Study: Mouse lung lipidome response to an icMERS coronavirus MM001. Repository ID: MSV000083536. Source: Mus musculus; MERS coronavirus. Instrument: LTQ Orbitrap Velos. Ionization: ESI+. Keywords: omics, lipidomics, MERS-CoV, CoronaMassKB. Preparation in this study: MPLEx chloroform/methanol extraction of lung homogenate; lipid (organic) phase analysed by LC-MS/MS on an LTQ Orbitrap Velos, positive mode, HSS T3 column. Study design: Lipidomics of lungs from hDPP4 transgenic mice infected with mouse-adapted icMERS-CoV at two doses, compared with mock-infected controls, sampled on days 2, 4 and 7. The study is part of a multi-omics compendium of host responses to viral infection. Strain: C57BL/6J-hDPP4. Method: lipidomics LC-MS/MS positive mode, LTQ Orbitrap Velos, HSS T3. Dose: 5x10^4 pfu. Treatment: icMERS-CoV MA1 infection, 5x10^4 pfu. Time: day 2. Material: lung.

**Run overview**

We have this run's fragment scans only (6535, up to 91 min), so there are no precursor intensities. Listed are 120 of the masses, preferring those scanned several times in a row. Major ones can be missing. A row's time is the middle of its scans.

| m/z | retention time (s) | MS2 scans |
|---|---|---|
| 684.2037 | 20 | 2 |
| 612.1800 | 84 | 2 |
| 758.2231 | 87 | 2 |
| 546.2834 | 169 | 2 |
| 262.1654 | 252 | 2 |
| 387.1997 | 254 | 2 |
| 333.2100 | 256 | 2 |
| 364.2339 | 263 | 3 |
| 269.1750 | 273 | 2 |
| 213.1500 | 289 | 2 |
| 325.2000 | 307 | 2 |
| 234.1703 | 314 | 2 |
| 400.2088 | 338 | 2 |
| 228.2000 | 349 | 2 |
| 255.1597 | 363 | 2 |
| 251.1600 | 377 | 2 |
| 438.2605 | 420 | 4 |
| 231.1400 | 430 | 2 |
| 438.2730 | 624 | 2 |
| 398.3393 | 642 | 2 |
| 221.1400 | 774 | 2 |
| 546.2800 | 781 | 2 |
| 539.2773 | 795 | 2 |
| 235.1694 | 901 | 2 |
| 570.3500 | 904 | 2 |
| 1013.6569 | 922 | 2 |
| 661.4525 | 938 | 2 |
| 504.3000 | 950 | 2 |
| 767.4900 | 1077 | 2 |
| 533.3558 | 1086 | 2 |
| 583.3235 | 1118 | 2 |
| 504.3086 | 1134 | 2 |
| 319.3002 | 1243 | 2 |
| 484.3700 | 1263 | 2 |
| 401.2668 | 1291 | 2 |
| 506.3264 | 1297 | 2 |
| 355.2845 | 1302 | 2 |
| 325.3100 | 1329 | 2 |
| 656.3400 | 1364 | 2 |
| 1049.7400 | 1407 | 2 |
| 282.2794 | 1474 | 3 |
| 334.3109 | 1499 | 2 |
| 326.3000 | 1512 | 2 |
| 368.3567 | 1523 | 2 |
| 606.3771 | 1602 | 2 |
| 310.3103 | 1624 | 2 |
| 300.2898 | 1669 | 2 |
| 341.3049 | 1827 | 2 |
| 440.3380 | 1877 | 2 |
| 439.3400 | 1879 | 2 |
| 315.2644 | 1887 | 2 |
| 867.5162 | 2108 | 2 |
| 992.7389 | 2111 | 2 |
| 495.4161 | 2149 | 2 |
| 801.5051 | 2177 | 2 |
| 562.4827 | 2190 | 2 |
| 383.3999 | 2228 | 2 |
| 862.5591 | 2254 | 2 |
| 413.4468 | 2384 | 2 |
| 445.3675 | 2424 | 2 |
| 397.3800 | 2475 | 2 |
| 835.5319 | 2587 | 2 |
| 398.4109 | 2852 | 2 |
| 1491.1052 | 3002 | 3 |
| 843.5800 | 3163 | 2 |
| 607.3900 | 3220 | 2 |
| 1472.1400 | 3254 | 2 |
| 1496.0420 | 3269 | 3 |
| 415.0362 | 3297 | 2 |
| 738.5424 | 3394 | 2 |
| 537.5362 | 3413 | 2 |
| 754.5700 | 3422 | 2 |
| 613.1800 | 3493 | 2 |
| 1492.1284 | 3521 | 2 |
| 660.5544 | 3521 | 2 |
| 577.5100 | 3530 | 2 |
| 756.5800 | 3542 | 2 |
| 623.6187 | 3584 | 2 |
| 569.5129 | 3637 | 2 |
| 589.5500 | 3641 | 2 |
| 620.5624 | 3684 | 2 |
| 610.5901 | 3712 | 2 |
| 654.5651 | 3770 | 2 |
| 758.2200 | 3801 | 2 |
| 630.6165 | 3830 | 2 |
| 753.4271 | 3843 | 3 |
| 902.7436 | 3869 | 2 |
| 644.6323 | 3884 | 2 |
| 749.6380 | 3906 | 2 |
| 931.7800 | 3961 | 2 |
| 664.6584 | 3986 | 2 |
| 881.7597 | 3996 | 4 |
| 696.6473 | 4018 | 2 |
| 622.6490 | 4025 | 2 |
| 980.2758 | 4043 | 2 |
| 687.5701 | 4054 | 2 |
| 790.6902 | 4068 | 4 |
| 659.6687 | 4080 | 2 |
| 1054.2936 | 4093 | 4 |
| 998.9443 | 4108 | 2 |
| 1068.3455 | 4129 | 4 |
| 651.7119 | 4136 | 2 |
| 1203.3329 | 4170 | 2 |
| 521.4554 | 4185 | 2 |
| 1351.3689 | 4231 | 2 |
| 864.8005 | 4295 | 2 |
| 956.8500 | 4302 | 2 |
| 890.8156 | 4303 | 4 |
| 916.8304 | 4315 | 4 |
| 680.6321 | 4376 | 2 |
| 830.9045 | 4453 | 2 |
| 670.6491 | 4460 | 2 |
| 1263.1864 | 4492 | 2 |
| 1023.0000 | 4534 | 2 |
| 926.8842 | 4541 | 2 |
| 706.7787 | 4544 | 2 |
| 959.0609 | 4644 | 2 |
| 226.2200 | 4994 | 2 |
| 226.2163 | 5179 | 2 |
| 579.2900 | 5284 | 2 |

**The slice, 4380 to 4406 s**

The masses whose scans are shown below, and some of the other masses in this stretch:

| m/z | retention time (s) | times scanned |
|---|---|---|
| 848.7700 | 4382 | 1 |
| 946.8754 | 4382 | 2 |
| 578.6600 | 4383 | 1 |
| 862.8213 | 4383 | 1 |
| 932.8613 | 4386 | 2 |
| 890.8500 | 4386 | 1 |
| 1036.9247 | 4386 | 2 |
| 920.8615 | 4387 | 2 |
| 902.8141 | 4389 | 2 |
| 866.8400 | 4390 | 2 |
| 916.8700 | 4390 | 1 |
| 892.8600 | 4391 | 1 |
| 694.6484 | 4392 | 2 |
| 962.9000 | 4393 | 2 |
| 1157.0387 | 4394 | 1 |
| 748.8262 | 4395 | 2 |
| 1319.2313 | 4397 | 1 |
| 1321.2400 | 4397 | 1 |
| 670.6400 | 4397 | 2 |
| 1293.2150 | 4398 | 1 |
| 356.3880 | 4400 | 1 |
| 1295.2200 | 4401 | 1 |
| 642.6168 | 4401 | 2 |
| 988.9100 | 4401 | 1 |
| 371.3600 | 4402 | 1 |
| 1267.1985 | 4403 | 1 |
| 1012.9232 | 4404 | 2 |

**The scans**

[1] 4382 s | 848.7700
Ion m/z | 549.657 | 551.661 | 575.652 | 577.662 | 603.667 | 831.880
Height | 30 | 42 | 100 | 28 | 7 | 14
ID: Ion C53H102NO6+, likely [M+NH4]+ of C53H98O6; structure open. Estimated probability 0.92. Likely class: Glycerolipids. This scan alone may not settle the call.
Peaks: 575.652 C41H83+ | 577.662 C41H85+

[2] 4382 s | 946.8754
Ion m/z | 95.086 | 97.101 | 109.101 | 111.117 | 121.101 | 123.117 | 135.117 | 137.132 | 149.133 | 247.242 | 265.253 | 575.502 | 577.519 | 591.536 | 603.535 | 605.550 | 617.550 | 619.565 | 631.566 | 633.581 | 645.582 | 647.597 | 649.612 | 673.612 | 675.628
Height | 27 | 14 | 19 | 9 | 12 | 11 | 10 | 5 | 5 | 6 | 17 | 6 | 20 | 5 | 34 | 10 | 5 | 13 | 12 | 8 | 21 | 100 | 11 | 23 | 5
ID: Lipid: TG 57:2 (C60H112O6, [M+NH4]+).
Peaks: 95.086 C7H11+ | 97.101 C7H13+ | 109.101 C8H13+ | 111.117 C8H15+ | 121.101 C9H13+ | 123.117 C9H15+ | 135.117 C10H15+ | 137.132 C10H17+ | 149.133 C11H17+ | 247.242 C18H31+ | 265.253 C18H33O+ | 575.502 C37H67O4+ | 577.519 C37H69O4+ | 591.536 C38H71O4+ | 603.535 C39H71O4+ | 605.550 C39H73O4+ | 617.550 C40H73O4+ | 619.565 C40H75O4+ | 631.566 C41H75O4+ | 633.581 C41H77O4+ | 645.582 C42H77O4+ | 647.597 C42H79O4+ | 649.612 C42H81O4+ | 673.612 C44H81O4+ | 675.628 C44H83O4+

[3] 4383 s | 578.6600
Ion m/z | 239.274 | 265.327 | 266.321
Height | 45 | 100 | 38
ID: Best ion formula, uncertain: C40H84N+.

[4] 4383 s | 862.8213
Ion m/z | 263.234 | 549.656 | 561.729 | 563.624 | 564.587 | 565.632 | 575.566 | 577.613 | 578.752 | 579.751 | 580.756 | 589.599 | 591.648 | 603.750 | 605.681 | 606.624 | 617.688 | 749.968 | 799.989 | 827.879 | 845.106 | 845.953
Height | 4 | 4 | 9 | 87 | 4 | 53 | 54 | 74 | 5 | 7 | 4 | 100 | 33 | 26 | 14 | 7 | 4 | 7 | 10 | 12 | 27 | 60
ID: Best ion formula, uncertain: C55H108NO5+.

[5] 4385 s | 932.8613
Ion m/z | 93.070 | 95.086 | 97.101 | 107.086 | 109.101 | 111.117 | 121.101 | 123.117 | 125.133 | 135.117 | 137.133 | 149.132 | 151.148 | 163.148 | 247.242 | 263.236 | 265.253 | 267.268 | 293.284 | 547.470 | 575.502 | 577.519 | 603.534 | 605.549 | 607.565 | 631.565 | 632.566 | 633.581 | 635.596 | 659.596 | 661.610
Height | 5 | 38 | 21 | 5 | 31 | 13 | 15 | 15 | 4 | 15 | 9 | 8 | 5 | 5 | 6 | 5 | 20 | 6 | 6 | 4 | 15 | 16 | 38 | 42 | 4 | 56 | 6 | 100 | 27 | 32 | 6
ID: Level 3: TG 56:2 | C59H110O6 | [M+NH4]+.
Peaks: 93.070 C7H9+ | 95.086 C7H11+ | 97.101 C7H13+ | 107.086 C8H11+ | 109.101 C8H13+ | 111.117 C8H15+ | 121.101 C9H13+ | 123.117 C9H15+ | 125.133 C9H17+ | 135.117 C10H15+ | 137.133 C10H17+ | 149.132 C11H17+ | 151.148 C11H19+ | 163.148 C12H19+ | 247.242 C18H31+ | 263.236 C18H31O+ | 265.253 C18H33O+ | 267.268 C18H35O+ | 293.284 C20H37O+ | 547.470 C35H63O4+ | 575.502 C37H67O4+ | 577.519 C37H69O4+ | 603.534 C39H71O4+ | 605.549 C39H73O4+ | 607.565 C39H75O4+ | 631.565 C41H75O4+ | 633.581 C41H77O4+ | 635.596 C41H79O4+ | 659.596 C43H79O4+ | 661.610 C43H81O4+

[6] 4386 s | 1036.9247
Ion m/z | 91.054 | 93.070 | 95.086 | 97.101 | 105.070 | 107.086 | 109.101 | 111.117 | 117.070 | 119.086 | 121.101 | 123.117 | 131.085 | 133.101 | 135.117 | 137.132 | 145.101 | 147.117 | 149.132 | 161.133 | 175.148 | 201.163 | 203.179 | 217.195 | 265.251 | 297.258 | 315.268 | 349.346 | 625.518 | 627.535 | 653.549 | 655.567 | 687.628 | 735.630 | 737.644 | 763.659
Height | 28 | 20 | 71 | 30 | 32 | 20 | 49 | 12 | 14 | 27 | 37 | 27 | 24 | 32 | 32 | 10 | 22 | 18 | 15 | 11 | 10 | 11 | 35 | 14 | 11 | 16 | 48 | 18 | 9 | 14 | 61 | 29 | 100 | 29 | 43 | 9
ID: Ion C67H122NO6+, likely [M+NH4]+ of C67H118O6; structure open. Estimated probability 0.96. Likely class: Glycerolipids.
Peaks: 91.054 C7H7+ | 93.070 C7H9+ | 95.086 C7H11+ | 97.101 C7H13+ | 105.070 C8H9+ | 107.086 C8H11+ | 109.101 C8H13+ | 111.117 C8H15+ | 117.070 C9H9+ | 119.086 C9H11+ | 121.101 C9H13+ | 123.117 C9H15+ | 131.085 C10H11+ | 133.101 C10H13+ | 135.117 C10H15+ | 137.132 C10H17+ | 145.101 C11H13+ | 147.117 C11H15+ | 149.132 C11H17+ | 161.133 C12H17+ | 175.148 C13H19+ | 201.163 C15H21+ | 203.179 C15H23+ | 217.195 C16H25+ | 265.251 C18H33O+ | 297.258 C22H33+ | 315.268 C22H35O+ | 349.346 C24H45O+ | 625.518 C41H69O4+ | 627.535 C41H71O4+ | 653.549 C43H73O4+ | 655.567 C43H75O4+ | 687.628 C45H83O4+ | 735.630 C49H83O4+ | 737.644 C49H85O4+ | 763.659 C51H87O4+

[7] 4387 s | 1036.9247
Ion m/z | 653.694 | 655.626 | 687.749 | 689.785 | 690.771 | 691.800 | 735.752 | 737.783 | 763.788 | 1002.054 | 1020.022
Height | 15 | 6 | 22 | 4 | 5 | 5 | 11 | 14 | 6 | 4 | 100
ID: Best ion formula, uncertain: C67H122NO6+. Some main peaks are unassigned, so the spectrum may be mixed.

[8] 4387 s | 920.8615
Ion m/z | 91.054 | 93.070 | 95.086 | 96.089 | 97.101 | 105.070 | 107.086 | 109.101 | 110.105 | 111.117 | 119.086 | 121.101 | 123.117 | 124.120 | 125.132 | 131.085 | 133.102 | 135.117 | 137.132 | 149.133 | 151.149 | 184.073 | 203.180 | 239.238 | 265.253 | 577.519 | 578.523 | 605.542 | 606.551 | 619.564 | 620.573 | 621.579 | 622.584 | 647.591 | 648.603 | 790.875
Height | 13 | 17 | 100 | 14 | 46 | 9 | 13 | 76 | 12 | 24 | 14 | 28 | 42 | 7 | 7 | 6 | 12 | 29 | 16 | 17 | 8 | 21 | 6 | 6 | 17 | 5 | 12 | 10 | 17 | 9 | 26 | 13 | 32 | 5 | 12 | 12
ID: Best ion formula, uncertain: C58H114NO6+.
Peaks: 91.054 C7H7+ | 93.070 C7H9+ | 95.086 C7H11+ | 97.101 C7H13+ | 105.070 C8H9+ | 107.086 C8H11+ | 109.101 C8H13+ | 111.117 C8H15+ | 119.086 C9H11+ | 121.101 C9H13+ | 123.117 C9H15+ | 125.132 C9H17+ | 131.085 C10H11+ | 133.102 C10H13+ | 135.117 C10H15+ | 137.132 C10H17+ | 149.133 C11H17+ | 151.149 C11H19+ | 203.180 C15H23+ | 239.238 C16H31O+ | 265.253 C18H33O+ | 577.519 C37H69O4+ | 606.551 C38H72NO4+ | 619.564 C40H75O4+ | 621.579 C40H77O4+ | 790.875 C54H112NO+

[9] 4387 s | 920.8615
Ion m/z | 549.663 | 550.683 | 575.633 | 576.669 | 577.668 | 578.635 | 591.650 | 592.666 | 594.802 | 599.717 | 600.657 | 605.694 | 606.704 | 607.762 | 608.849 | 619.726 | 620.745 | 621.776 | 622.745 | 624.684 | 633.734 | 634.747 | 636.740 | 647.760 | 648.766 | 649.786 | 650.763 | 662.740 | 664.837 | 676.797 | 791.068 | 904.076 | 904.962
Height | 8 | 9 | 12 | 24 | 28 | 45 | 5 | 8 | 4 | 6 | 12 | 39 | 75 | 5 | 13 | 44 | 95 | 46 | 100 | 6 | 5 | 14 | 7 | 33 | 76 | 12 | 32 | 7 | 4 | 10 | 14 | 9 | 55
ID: Best ion formula, uncertain: C58H114NO6+.

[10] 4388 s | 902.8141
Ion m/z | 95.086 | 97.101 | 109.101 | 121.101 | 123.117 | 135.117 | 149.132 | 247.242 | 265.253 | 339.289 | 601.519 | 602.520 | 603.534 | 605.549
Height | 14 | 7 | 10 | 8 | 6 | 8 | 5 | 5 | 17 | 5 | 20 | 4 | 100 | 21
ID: Level 3: TG 54:3 | C57H104O6 | [M+NH4]+.
Peaks: 95.086 C7H11+ | 97.101 C7H13+ | 109.101 C8H13+ | 121.101 C9H13+ | 123.117 C9H15+ | 135.117 C10H15+ | 149.132 C11H17+ | 247.242 C18H31+ | 265.253 C18H33O+ | 339.289 C21H39O3+ | 601.519 C39H69O4+ | 603.534 C39H71O4+ | 605.549 C39H73O4+

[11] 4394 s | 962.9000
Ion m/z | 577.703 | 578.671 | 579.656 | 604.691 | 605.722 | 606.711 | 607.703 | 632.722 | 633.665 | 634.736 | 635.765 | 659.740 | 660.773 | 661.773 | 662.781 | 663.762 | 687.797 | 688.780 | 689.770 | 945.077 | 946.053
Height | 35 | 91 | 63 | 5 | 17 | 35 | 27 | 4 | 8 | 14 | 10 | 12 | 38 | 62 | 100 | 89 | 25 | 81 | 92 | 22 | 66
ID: Best ion formula, uncertain: C61H118NO6+. What was isolated is the M+2 isotope of that ion.

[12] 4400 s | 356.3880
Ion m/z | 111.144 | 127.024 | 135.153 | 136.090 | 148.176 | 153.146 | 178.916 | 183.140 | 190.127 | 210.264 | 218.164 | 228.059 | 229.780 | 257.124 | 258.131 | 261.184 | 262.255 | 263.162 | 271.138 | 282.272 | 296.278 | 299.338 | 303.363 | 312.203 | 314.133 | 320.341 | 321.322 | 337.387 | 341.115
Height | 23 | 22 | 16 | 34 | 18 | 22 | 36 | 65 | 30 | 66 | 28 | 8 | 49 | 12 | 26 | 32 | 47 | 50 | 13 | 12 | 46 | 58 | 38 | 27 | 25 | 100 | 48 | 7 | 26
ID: Best ion formula, uncertain: C23H50NO+. Some main peaks are unassigned, so the spectrum may be mixed.

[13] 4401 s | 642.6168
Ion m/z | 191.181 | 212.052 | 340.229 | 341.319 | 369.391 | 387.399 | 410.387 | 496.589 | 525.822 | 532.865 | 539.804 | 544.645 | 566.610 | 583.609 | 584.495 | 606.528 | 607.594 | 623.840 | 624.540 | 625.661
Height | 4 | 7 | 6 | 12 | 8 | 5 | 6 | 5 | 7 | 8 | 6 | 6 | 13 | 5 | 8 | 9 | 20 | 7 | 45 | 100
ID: Best ion formula, uncertain: C43H80NO2+.

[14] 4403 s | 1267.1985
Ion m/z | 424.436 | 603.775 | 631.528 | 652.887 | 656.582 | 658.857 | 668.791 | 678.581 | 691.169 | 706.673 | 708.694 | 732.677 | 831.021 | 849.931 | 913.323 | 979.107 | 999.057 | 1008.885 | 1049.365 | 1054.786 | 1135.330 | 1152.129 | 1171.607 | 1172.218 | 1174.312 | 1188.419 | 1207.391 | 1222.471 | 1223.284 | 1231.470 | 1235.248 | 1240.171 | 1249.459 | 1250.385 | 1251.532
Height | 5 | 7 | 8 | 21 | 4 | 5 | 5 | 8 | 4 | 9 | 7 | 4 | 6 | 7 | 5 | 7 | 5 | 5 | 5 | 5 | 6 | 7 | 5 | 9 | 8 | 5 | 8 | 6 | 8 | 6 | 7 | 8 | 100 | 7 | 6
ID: Best ion formula, uncertain: C86H156NO4+. Another ion of the same compound would help confirm this.

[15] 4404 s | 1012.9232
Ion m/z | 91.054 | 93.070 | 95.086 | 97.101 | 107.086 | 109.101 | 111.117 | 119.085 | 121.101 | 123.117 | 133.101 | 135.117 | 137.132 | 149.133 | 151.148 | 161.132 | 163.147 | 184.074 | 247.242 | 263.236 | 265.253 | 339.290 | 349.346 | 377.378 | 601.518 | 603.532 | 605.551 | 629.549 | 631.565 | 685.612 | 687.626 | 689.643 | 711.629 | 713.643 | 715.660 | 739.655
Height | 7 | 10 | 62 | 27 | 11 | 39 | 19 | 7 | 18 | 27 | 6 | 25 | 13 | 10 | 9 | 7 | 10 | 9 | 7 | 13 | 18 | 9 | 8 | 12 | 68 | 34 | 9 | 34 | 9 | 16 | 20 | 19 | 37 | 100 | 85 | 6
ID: triacylglycerol; TG 62:4; C65H118O6; [M+NH4]+.
Peaks: 91.054 C7H7+ | 93.070 C7H9+ | 95.086 C7H11+ | 97.101 C7H13+ | 107.086 C8H11+ | 109.101 C8H13+ | 111.117 C8H15+ | 119.085 C9H11+ | 121.101 C9H13+ | 123.117 C9H15+ | 133.101 C10H13+ | 135.117 C10H15+ | 137.132 C10H17+ | 149.133 C11H17+ | 151.148 C11H19+ | 161.132 C12H17+ | 163.147 C12H19+ | 247.242 C18H31+ | 263.236 C18H31O+ | 265.253 C18H33O+ | 339.290 C21H39O3+ | 349.346 C24H45O+ | 377.378 C26H49O+ | 601.518 C39H69O4+ | 603.532 C39H71O4+ | 605.551 C39H73O4+ | 629.549 C41H73O4+ | 631.565 C41H75O4+ | 685.612 C45H81O4+ | 687.626 C45H83O4+ | 689.643 C45H85O4+ | 711.629 C47H83O4+ | 713.643 C47H85O4+ | 715.660 C47H87O4+ | 739.655 C49H87O4+

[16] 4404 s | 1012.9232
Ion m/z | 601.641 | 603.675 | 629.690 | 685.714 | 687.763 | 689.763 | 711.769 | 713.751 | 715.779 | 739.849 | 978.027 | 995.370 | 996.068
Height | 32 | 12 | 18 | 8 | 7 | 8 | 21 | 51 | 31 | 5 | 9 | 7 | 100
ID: Best ion formula, uncertain: C65H122NO6+.

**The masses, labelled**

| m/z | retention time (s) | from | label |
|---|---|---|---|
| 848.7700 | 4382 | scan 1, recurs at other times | probably C53H98O6 [M+NH4]+ (perhaps background, or a peak's tail) |
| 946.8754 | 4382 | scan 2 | TG 57:2, C60H112O6 [M+NH4]+ |
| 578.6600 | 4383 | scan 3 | tentatively C40H84N+ |
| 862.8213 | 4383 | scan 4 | tentatively C55H108NO5+ |
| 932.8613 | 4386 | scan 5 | TG 56:2, C59H110O6 [M+NH4]+ |
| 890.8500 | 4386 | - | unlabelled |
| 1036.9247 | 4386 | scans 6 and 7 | probably C67H118O6 [M+NH4]+ |
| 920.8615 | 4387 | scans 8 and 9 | tentatively C58H114NO6+ |
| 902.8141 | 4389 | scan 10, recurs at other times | TG 54:3, C57H104O6 [M+NH4]+ (perhaps background, or a peak's tail) |
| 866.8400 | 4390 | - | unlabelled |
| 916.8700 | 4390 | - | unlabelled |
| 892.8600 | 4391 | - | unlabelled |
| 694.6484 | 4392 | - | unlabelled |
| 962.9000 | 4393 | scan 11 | perhaps an isotope peak of C61H118NO6+ |
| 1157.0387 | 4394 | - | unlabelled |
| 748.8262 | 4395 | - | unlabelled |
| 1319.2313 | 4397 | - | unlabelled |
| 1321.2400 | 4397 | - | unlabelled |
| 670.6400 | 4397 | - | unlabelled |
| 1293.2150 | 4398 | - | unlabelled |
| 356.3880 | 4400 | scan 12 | tentatively C23H50NO+ (the spectrum may be mixed) |
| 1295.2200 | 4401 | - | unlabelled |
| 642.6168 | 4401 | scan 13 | tentatively C43H80NO2+ |
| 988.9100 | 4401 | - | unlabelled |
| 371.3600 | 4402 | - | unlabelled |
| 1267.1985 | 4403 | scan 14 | tentatively C86H156NO4+ |
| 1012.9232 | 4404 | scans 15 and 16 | TG 62:4, C65H118O6 [M+NH4]+ |